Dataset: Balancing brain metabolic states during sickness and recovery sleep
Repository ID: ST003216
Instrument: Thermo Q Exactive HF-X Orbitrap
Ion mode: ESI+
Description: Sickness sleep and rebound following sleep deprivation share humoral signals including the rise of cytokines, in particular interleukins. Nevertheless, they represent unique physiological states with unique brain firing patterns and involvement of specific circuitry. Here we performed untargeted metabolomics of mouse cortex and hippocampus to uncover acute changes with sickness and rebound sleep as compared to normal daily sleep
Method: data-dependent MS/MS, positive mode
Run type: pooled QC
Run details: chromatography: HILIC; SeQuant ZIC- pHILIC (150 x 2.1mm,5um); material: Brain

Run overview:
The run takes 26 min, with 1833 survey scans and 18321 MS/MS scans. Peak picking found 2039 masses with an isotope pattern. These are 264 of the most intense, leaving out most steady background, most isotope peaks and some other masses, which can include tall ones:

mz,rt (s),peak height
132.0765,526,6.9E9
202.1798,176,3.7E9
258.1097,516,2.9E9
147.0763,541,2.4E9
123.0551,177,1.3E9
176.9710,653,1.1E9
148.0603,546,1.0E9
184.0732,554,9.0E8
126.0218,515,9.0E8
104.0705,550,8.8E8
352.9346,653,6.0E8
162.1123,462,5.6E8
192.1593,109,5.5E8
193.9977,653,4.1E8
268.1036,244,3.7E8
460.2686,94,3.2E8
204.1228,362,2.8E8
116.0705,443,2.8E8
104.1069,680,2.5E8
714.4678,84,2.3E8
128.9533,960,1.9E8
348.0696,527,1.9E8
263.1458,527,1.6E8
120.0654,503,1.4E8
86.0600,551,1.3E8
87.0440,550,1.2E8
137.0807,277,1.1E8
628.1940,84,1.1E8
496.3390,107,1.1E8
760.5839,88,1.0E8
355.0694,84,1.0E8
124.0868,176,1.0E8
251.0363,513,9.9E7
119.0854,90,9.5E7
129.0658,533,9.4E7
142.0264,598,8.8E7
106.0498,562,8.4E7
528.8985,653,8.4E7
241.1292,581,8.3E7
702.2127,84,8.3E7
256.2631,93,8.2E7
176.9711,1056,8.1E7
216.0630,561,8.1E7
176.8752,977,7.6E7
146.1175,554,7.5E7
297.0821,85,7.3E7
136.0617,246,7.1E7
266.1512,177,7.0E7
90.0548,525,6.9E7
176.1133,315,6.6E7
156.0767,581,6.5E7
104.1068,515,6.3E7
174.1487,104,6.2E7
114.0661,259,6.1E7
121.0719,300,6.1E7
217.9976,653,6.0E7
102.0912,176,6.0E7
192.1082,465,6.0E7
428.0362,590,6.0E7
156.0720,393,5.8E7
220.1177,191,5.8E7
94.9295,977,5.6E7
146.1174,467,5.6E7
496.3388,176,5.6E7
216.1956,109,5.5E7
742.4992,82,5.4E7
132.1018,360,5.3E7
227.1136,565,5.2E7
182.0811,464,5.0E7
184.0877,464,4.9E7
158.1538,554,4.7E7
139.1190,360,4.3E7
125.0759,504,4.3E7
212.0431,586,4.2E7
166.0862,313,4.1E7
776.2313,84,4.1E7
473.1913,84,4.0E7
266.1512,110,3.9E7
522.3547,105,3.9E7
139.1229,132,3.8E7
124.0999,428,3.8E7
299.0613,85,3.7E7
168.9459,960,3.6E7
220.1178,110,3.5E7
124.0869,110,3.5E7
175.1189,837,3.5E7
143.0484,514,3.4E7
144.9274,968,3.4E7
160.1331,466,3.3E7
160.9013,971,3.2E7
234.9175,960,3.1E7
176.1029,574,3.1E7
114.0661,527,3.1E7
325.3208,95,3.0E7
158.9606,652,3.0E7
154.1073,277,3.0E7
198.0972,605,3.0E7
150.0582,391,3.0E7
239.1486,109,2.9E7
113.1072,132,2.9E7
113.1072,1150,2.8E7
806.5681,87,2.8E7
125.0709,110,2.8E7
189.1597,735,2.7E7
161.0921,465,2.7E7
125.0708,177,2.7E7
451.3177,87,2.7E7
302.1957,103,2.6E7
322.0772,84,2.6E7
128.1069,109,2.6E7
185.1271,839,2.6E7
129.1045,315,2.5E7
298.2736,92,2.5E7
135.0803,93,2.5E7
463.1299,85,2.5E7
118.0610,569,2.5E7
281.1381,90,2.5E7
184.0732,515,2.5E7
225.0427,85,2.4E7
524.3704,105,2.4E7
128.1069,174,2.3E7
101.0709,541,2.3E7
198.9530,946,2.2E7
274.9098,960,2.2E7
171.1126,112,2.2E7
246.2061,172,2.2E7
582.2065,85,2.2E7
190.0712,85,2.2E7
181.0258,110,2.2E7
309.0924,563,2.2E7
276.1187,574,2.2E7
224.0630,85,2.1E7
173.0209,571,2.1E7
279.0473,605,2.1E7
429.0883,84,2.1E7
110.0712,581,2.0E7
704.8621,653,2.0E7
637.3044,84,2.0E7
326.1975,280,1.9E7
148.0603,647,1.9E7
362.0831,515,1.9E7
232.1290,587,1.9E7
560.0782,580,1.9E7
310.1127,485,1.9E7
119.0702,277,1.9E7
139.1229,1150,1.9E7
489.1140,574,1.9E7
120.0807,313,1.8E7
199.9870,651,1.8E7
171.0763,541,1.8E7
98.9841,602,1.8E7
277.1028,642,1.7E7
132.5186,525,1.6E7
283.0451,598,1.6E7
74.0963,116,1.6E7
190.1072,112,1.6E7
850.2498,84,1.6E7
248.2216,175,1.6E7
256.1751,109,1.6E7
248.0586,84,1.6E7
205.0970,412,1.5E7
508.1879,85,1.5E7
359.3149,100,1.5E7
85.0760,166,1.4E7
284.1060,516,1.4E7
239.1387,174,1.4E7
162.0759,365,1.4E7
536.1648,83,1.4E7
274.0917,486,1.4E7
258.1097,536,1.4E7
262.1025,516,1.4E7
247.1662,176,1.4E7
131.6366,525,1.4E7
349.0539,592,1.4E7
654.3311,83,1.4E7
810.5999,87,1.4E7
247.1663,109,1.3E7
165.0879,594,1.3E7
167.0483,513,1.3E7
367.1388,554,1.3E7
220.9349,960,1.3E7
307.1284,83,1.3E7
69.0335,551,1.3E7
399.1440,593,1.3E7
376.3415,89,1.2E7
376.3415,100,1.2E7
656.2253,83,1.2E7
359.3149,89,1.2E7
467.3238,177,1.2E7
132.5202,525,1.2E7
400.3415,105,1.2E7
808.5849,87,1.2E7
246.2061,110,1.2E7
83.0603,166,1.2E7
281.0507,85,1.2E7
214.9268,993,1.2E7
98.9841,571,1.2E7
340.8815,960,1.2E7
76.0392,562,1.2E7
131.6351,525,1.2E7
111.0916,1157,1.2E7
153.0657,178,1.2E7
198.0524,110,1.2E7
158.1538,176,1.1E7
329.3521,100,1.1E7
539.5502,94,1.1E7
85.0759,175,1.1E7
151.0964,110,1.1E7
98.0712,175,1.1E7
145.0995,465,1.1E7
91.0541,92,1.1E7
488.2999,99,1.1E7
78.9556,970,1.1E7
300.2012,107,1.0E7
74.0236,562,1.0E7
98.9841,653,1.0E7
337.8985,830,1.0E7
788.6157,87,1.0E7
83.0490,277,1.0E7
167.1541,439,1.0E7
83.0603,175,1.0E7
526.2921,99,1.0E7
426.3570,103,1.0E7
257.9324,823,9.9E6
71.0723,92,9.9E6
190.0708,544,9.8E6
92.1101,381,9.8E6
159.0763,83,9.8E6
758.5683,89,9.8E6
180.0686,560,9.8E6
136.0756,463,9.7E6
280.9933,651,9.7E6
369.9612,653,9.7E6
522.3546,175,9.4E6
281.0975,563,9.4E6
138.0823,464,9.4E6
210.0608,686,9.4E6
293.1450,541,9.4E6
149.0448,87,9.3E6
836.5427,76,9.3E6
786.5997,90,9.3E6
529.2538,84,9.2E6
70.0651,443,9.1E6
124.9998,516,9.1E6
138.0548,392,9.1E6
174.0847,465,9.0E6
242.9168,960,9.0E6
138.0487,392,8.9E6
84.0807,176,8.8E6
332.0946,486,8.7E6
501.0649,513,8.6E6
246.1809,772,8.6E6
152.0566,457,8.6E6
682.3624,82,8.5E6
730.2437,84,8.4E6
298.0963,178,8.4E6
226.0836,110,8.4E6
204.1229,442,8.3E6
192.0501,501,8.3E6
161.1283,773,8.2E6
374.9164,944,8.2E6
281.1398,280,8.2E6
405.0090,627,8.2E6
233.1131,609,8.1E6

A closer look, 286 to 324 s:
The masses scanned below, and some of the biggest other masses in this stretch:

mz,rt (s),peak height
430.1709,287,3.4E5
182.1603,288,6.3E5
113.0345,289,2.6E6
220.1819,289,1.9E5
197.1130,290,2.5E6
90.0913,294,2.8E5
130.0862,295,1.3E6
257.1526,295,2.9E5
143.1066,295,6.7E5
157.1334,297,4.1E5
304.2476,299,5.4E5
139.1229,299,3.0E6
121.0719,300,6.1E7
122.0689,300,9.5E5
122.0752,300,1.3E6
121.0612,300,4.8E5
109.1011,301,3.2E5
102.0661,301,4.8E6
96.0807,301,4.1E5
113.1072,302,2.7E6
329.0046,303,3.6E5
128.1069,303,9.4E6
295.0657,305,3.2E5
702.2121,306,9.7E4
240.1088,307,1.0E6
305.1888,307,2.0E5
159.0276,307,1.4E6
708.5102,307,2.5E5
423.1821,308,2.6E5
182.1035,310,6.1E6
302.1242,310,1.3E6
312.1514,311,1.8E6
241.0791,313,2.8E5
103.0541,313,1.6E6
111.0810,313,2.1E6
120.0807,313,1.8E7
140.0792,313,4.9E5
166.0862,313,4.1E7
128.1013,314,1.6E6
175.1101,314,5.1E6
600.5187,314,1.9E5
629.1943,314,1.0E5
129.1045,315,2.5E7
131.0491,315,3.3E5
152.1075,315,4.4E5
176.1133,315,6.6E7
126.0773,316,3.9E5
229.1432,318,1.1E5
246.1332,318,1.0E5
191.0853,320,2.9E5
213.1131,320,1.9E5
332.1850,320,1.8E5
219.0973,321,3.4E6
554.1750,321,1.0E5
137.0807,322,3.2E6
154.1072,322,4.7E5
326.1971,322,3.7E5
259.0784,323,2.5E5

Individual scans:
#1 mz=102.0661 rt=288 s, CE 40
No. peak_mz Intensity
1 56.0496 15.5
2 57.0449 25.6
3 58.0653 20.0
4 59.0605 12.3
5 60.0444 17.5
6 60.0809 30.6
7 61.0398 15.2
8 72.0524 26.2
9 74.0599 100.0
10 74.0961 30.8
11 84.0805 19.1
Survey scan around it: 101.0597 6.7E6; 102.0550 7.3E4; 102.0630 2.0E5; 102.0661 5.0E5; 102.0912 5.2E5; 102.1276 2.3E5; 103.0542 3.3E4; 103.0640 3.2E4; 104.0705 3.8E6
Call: Likely formula C3H7N3O ([M+H]+, ion C3H8N3O+). The spectrum may be mixed.

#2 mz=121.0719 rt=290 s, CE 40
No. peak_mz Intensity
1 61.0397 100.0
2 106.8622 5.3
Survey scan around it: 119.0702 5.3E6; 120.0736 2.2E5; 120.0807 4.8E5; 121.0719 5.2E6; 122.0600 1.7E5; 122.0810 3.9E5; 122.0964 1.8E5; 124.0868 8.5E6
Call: The ion is C2H9N4O2+. A better scan would help confirm this.

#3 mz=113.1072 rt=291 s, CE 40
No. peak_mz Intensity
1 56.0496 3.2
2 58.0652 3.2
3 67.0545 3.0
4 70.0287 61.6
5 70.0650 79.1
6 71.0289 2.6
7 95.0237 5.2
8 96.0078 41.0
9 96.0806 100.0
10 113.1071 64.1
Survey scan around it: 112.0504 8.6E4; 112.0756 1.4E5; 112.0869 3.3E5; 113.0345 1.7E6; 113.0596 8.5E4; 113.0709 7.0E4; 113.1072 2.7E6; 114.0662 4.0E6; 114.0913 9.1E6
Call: Likely formula C6H12N2 ([M+H]+, ion C6H13N2+).
Peak formulas, by exact mass: 113.1071 = C6H13N2+ (precursor); 96.0806 = C6H10N+ (NH3 lost); 70.0650 = C4H8N+ (C2H5N lost)

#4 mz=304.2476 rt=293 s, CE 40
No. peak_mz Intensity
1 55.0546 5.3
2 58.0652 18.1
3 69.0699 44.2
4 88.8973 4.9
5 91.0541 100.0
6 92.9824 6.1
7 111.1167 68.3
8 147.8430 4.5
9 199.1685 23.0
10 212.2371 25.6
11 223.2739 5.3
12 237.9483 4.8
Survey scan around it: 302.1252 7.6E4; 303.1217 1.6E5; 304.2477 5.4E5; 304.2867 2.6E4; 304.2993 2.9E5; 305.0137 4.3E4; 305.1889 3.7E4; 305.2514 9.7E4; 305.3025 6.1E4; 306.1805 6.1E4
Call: The ion is C16H34NO4+.
Peak formulas, by exact mass: 212.2371 = C14H30N+ (C2H4O4 lost); 199.1685 = C12H23O2+ (C4H11NO2 lost); 111.1167 = C8H15+ (C8H19NO4 lost); 91.0541 = C7H7+; 69.0699 = C5H9+; 55.0546 = C4H7+

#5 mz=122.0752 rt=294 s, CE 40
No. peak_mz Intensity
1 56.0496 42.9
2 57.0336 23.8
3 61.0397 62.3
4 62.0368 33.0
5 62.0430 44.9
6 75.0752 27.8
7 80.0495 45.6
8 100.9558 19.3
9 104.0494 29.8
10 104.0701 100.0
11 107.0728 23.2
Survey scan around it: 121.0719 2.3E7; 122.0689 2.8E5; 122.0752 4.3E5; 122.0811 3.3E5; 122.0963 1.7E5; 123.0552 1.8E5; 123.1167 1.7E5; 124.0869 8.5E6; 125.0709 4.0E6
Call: The ion is C2H9N4O2+. What was isolated is the M+1 isotope of that ion. The spectrum may be mixed.

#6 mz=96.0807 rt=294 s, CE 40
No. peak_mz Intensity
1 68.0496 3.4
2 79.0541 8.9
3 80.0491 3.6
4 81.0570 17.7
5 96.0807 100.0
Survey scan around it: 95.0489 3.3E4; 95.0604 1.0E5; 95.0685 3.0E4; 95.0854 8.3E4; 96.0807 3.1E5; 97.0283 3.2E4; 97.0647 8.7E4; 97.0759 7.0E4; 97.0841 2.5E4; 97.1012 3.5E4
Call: Likely formula C6H9N ([M+H]+, ion C6H10N+).
Peak formulas, by exact mass: 96.0807 = C6H10N+ (precursor); 80.0491 = C5H6N+ (CH4 lost); 79.0541 = C6H7+ (NH3 lost); 68.0496 = C4H6N+ (C2H4 lost)
Candidates for C6H9N [M+H]+, with the chance of each: 2,5-Dimethyl-1H-pyrrole, Cc1ccc(C)[nH]1 (29%); 2,4-dimethyl-1H-pyrrole, Cc1c[nH]c(C)c1 (6%); 2,3-dimethyl-1H-pyrrole, Cc1cc[nH]c1C (5%); 3,4-dimethyl-1H-pyrrole, Cc1c[nH]cc1C (3%); other (57%)

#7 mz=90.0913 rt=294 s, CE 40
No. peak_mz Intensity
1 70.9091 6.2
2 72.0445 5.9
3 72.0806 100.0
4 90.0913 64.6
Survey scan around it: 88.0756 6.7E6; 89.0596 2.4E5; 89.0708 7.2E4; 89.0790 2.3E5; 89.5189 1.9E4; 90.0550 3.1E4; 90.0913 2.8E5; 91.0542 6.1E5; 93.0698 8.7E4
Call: Likely formula C4H11NO ([M+H]+, ion C4H12NO+).
Peak formulas, by exact mass: 90.0913 = C4H12NO+ (precursor); 72.0806 = C4H10N+ (H2O lost)
Candidates for C4H11NO [M+H]+, with the chance of each: Dimethylethanolamine, CN(C)CCO (41%); 2-(ethylamino)ethanol, CCNCCO (11%); propan-2-yloxymethanamine, CC(C)OCN (7%); other (41%)

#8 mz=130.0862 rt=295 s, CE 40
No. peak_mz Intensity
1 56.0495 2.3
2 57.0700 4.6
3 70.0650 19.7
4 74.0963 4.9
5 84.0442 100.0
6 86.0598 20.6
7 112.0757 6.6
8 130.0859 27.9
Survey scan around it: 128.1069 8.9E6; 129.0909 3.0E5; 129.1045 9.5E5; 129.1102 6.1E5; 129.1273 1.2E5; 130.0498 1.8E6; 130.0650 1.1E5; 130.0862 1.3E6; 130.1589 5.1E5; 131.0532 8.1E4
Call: Likely formula C6H11NO2 ([M+H]+, ion C6H12NO2+).
Peak formulas, by exact mass: 130.0859 = C6H12NO2+ (precursor); 112.0757 = C6H10NO+ (H2O lost); 86.0598 = C4H8NO+ (C2H4O lost); 84.0442 = C4H6NO+ (C2H6O lost); 74.0963 = C4H12N+ (C2O2 lost); 70.0650 = C4H8N+ (C2H4O2 lost); 57.0700 = C4H9+ (C2H3NO2 lost)

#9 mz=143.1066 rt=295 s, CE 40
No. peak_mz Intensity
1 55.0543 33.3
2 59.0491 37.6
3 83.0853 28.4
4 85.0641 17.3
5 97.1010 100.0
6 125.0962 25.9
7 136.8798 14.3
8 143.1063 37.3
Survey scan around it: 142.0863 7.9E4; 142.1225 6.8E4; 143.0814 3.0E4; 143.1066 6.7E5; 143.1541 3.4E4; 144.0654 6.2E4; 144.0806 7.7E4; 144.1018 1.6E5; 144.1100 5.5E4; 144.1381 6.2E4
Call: Likely formula C8H14O2 ([M+H]+, ion C8H15O2+).
Peak formulas, by exact mass: 143.1063 = C8H15O2+ (precursor); 125.0962 = C8H13O+ (H2O lost); 97.1010 = C7H13+ (CH2O2 lost); 85.0641 = C5H9O+ (C3H6O lost); 83.0853 = C6H11+ (C2H4O2 lost); 59.0491 = C3H7O+ (C5H8O lost); 55.0543 = C4H7+ (C4H8O2 lost)

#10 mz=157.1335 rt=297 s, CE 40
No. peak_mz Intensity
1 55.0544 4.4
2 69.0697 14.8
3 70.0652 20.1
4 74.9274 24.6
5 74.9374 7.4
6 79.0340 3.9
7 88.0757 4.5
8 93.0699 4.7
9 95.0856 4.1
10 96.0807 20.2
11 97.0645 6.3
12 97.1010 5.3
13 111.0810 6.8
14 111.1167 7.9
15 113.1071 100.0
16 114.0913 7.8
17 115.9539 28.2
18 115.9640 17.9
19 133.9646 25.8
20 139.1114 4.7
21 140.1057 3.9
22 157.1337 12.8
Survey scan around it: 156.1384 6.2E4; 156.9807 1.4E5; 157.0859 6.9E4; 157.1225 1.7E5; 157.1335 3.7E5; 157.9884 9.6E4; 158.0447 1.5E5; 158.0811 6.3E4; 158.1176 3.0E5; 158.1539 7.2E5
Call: The ion is C8H17N2O+.
Peak formulas, by exact mass: 157.1337 = C8H17N2O+ (precursor); 114.0913 = C6H12NO+ (C2H5N lost); 113.1071 = C6H13N2+ (C2H4O lost); 111.0810 = C7H11O+ (CH6N2 lost); 97.1010 = C7H13+ (CH4N2O lost); 97.0645 = C6H9O+ (C2H8N2 lost); 96.0807 = C6H10N+ (C2H7NO lost); 95.0856 = C7H11+ (CH6N2O lost); 93.0699 = C7H9+; 88.0757 = C4H10NO+ (C4H7N lost); 70.0652 = C4H8N+ (C4H9NO lost); 69.0697 = C5H9+ (C3H8N2O lost); 55.0544 = C4H7+ (C4H10N2O lost)

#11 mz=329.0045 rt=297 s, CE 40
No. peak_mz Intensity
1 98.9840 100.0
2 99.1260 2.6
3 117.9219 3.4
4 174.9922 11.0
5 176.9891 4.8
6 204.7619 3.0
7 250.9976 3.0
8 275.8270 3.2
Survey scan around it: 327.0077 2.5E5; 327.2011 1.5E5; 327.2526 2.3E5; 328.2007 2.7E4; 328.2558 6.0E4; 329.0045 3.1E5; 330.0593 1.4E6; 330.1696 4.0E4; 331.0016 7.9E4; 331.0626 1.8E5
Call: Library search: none. Tentative formulas, best first: C6H11N4O8P2+, score 0.41.

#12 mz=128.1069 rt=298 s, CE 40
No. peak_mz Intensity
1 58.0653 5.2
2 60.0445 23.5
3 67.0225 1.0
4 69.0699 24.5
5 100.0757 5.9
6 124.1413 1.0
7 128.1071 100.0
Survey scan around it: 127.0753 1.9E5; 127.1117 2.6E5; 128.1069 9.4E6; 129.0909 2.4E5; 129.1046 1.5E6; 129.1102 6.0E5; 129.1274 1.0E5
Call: The ion is C7H14NO+.
Peak formulas, by exact mass: 128.1071 = C7H14NO+ (precursor); 100.0757 = C5H10NO+ (C2H4 lost); 69.0699 = C5H9+ (C2H5NO lost); 60.0445 = C2H6NO+ (C5H8 lost); 58.0653 = C3H8N+ (C4H6O lost)

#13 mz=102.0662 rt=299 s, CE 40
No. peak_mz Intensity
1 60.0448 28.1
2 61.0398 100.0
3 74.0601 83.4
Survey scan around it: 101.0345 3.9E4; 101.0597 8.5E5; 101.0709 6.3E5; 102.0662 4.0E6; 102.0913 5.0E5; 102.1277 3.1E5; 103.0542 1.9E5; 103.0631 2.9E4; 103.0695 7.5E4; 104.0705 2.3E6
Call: The ion is C3H8N3O+.
Peak formulas, by exact mass: 60.0448 = C2H6NO+ (CH2N2 lost)

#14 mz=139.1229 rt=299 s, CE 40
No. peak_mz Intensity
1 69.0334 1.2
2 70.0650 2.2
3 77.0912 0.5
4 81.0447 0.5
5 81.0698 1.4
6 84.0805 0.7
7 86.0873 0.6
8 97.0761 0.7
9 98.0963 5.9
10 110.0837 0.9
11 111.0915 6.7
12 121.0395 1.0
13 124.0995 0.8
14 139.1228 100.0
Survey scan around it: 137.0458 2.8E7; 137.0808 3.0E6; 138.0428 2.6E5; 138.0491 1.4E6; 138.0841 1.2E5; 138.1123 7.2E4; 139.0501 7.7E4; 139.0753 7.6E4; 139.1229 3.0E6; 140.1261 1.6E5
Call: The ion is C8H15N2+.
Peak formulas, by exact mass: 139.1228 = C8H15N2+ (precursor); 111.0915 = C6H11N2+ (C2H4 lost); 98.0963 = C6H12N+ (C2H3N lost); 97.0761 = C5H9N2+ (C3H6 lost); 84.0805 = C5H10N+ (C3H5N lost); 81.0698 = C6H9+ (C2H6N2 lost); 81.0447 = C4H5N2+ (C4H10 lost); 70.0650 = C4H8N+ (C4H7N lost)

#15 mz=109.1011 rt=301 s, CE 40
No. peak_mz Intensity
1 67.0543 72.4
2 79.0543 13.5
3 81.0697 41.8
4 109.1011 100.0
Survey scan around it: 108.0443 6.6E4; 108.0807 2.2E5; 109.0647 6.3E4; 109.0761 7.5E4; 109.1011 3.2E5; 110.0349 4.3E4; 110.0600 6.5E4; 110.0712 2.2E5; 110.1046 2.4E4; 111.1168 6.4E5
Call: The ion is C8H13+.
Peak formulas, by exact mass: 109.1011 = C8H13+ (precursor); 81.0697 = C6H9+ (C2H4 lost); 79.0543 = C6H7+ (C2H6 lost); 67.0543 = C5H7+ (C3H6 lost)

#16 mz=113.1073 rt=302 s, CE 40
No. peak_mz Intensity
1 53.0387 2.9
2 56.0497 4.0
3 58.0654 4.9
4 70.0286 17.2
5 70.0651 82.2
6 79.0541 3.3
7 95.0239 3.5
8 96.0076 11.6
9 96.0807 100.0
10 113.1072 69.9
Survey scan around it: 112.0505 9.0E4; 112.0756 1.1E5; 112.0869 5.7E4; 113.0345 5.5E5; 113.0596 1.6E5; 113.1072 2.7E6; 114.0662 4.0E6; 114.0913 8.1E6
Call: The ion is C6H13N2+.
Peak formulas, by exact mass: 113.1072 = C6H13N2+ (precursor); 96.0807 = C6H10N+ (NH3 lost); 70.0651 = C4H8N+ (C2H5N lost); 58.0654 = C3H8N+ (C3H5N lost); 56.0497 = C3H6N+ (C3H7N lost)

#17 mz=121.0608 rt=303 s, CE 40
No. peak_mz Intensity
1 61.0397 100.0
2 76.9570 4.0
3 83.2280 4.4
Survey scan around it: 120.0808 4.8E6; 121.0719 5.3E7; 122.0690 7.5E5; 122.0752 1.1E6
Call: Likely formula C3H8N2O3 ([M+H]+, ion C3H9N2O3+). A better scan would help confirm this. The spectrum may be mixed.

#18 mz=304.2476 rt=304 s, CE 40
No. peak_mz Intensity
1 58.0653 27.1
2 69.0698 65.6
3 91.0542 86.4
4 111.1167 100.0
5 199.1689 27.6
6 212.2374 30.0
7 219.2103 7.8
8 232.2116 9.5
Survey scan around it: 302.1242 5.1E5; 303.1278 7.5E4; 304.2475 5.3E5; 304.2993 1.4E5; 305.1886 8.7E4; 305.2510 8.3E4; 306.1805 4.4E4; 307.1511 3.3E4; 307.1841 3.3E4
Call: The ion is C16H34NO4+. Likely class: Carboxylic acids and derivatives.
Peak formulas, by exact mass: 212.2374 = C14H30N+ (C2H4O4 lost); 199.1689 = C12H23O2+ (C4H11NO2 lost); 111.1167 = C8H15+ (C8H19NO4 lost); 91.0542 = C7H7+; 69.0698 = C5H9+

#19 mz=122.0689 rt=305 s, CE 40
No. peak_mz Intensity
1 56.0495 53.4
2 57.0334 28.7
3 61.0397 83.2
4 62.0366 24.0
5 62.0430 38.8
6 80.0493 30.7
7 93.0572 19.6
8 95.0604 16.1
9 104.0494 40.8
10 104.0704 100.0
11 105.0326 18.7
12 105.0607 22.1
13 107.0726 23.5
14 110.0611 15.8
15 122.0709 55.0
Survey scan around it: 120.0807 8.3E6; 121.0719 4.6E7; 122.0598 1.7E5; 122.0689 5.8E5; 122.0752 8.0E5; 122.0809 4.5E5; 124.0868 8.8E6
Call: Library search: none. No confident formula. By mass alone: 57.0334 C3H5O+, 56.0495 C3H6N+. The spectrum may be mixed.

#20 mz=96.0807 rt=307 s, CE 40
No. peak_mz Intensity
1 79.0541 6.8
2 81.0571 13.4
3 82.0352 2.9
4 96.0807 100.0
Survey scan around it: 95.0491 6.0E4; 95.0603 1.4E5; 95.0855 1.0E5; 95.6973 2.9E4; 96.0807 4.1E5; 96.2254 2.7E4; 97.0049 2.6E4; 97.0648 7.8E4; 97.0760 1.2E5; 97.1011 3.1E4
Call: Likely formula C6H9N ([M+H]+, ion C6H10N+).
Peak formulas, by exact mass: 96.0807 = C6H10N+ (precursor); 79.0541 = C6H7+ (NH3 lost)
Candidates for C6H9N [M+H]+, with the chance of each: 2,5-Dimethyl-1H-pyrrole, Cc1ccc(C)[nH]1 (24%); other (76%)

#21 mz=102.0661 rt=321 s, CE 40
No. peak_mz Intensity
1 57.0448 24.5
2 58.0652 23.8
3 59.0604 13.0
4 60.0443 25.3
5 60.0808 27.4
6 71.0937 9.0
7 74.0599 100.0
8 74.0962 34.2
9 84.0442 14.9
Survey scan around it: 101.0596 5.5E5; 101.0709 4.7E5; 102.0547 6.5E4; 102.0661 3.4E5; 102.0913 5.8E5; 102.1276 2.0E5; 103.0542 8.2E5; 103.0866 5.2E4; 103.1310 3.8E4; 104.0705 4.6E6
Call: Likely formula C3H7N3O ([M+H]+, ion C3H8N3O+). The spectrum may be mixed.

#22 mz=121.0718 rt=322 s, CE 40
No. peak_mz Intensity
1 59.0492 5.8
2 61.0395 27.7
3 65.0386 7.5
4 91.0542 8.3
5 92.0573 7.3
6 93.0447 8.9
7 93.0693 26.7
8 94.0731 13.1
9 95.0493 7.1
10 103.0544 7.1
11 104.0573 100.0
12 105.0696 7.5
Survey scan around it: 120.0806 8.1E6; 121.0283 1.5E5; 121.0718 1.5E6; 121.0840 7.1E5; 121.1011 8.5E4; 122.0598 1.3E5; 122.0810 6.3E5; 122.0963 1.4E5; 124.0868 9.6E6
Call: Best ion formula, uncertain: C2H9N4O2+. A better scan would help confirm this.

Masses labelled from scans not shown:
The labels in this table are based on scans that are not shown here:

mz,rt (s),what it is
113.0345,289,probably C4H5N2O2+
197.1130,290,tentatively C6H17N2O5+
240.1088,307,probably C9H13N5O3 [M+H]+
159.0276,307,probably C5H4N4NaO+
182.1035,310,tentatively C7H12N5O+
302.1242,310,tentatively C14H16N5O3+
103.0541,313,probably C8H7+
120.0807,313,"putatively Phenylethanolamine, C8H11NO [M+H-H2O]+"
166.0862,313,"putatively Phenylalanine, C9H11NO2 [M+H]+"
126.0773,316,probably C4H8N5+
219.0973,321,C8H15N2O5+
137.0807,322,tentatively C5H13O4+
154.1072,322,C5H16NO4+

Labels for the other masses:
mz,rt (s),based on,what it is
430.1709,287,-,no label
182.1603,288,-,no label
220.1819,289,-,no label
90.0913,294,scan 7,probably C4H11NO [M+H]+
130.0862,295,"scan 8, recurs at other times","probably C6H11NO2 [M+H]+ (perhaps background, or a peak's tail)"
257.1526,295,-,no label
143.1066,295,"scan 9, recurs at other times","probably C8H14O2 [M+H]+ (perhaps background, or a peak's tail)"
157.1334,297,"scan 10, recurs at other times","C8H17N2O+ (perhaps background, or a peak's tail)"
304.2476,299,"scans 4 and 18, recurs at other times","C16H34NO4+ (perhaps background, or a peak's tail)"
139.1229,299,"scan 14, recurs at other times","C8H15N2+ (perhaps background, or a peak's tail)"
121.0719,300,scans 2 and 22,probably C2H9N4O2+
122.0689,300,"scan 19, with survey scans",probably an isotope peak of 121.0719
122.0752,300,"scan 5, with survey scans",probably an isotope peak of 121.0719
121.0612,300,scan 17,probably C3H8N2O3 [M+H]+ (the spectrum may be mixed)
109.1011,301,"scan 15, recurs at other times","C8H13+ (perhaps background, or a peak's tail)"
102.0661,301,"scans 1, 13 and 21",probably C3H7N3O [M+H]+ (the spectrum may be mixed)
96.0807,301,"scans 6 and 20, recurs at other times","probably C6H9N [M+H]+ (perhaps background, or a peak's tail)"
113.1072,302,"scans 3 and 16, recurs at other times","probably C6H12N2 [M+H]+ (perhaps background, or a peak's tail)"
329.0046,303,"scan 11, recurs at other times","no label (perhaps background, or a peak's tail)"
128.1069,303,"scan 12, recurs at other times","C7H14NO+ (perhaps background, or a peak's tail)"
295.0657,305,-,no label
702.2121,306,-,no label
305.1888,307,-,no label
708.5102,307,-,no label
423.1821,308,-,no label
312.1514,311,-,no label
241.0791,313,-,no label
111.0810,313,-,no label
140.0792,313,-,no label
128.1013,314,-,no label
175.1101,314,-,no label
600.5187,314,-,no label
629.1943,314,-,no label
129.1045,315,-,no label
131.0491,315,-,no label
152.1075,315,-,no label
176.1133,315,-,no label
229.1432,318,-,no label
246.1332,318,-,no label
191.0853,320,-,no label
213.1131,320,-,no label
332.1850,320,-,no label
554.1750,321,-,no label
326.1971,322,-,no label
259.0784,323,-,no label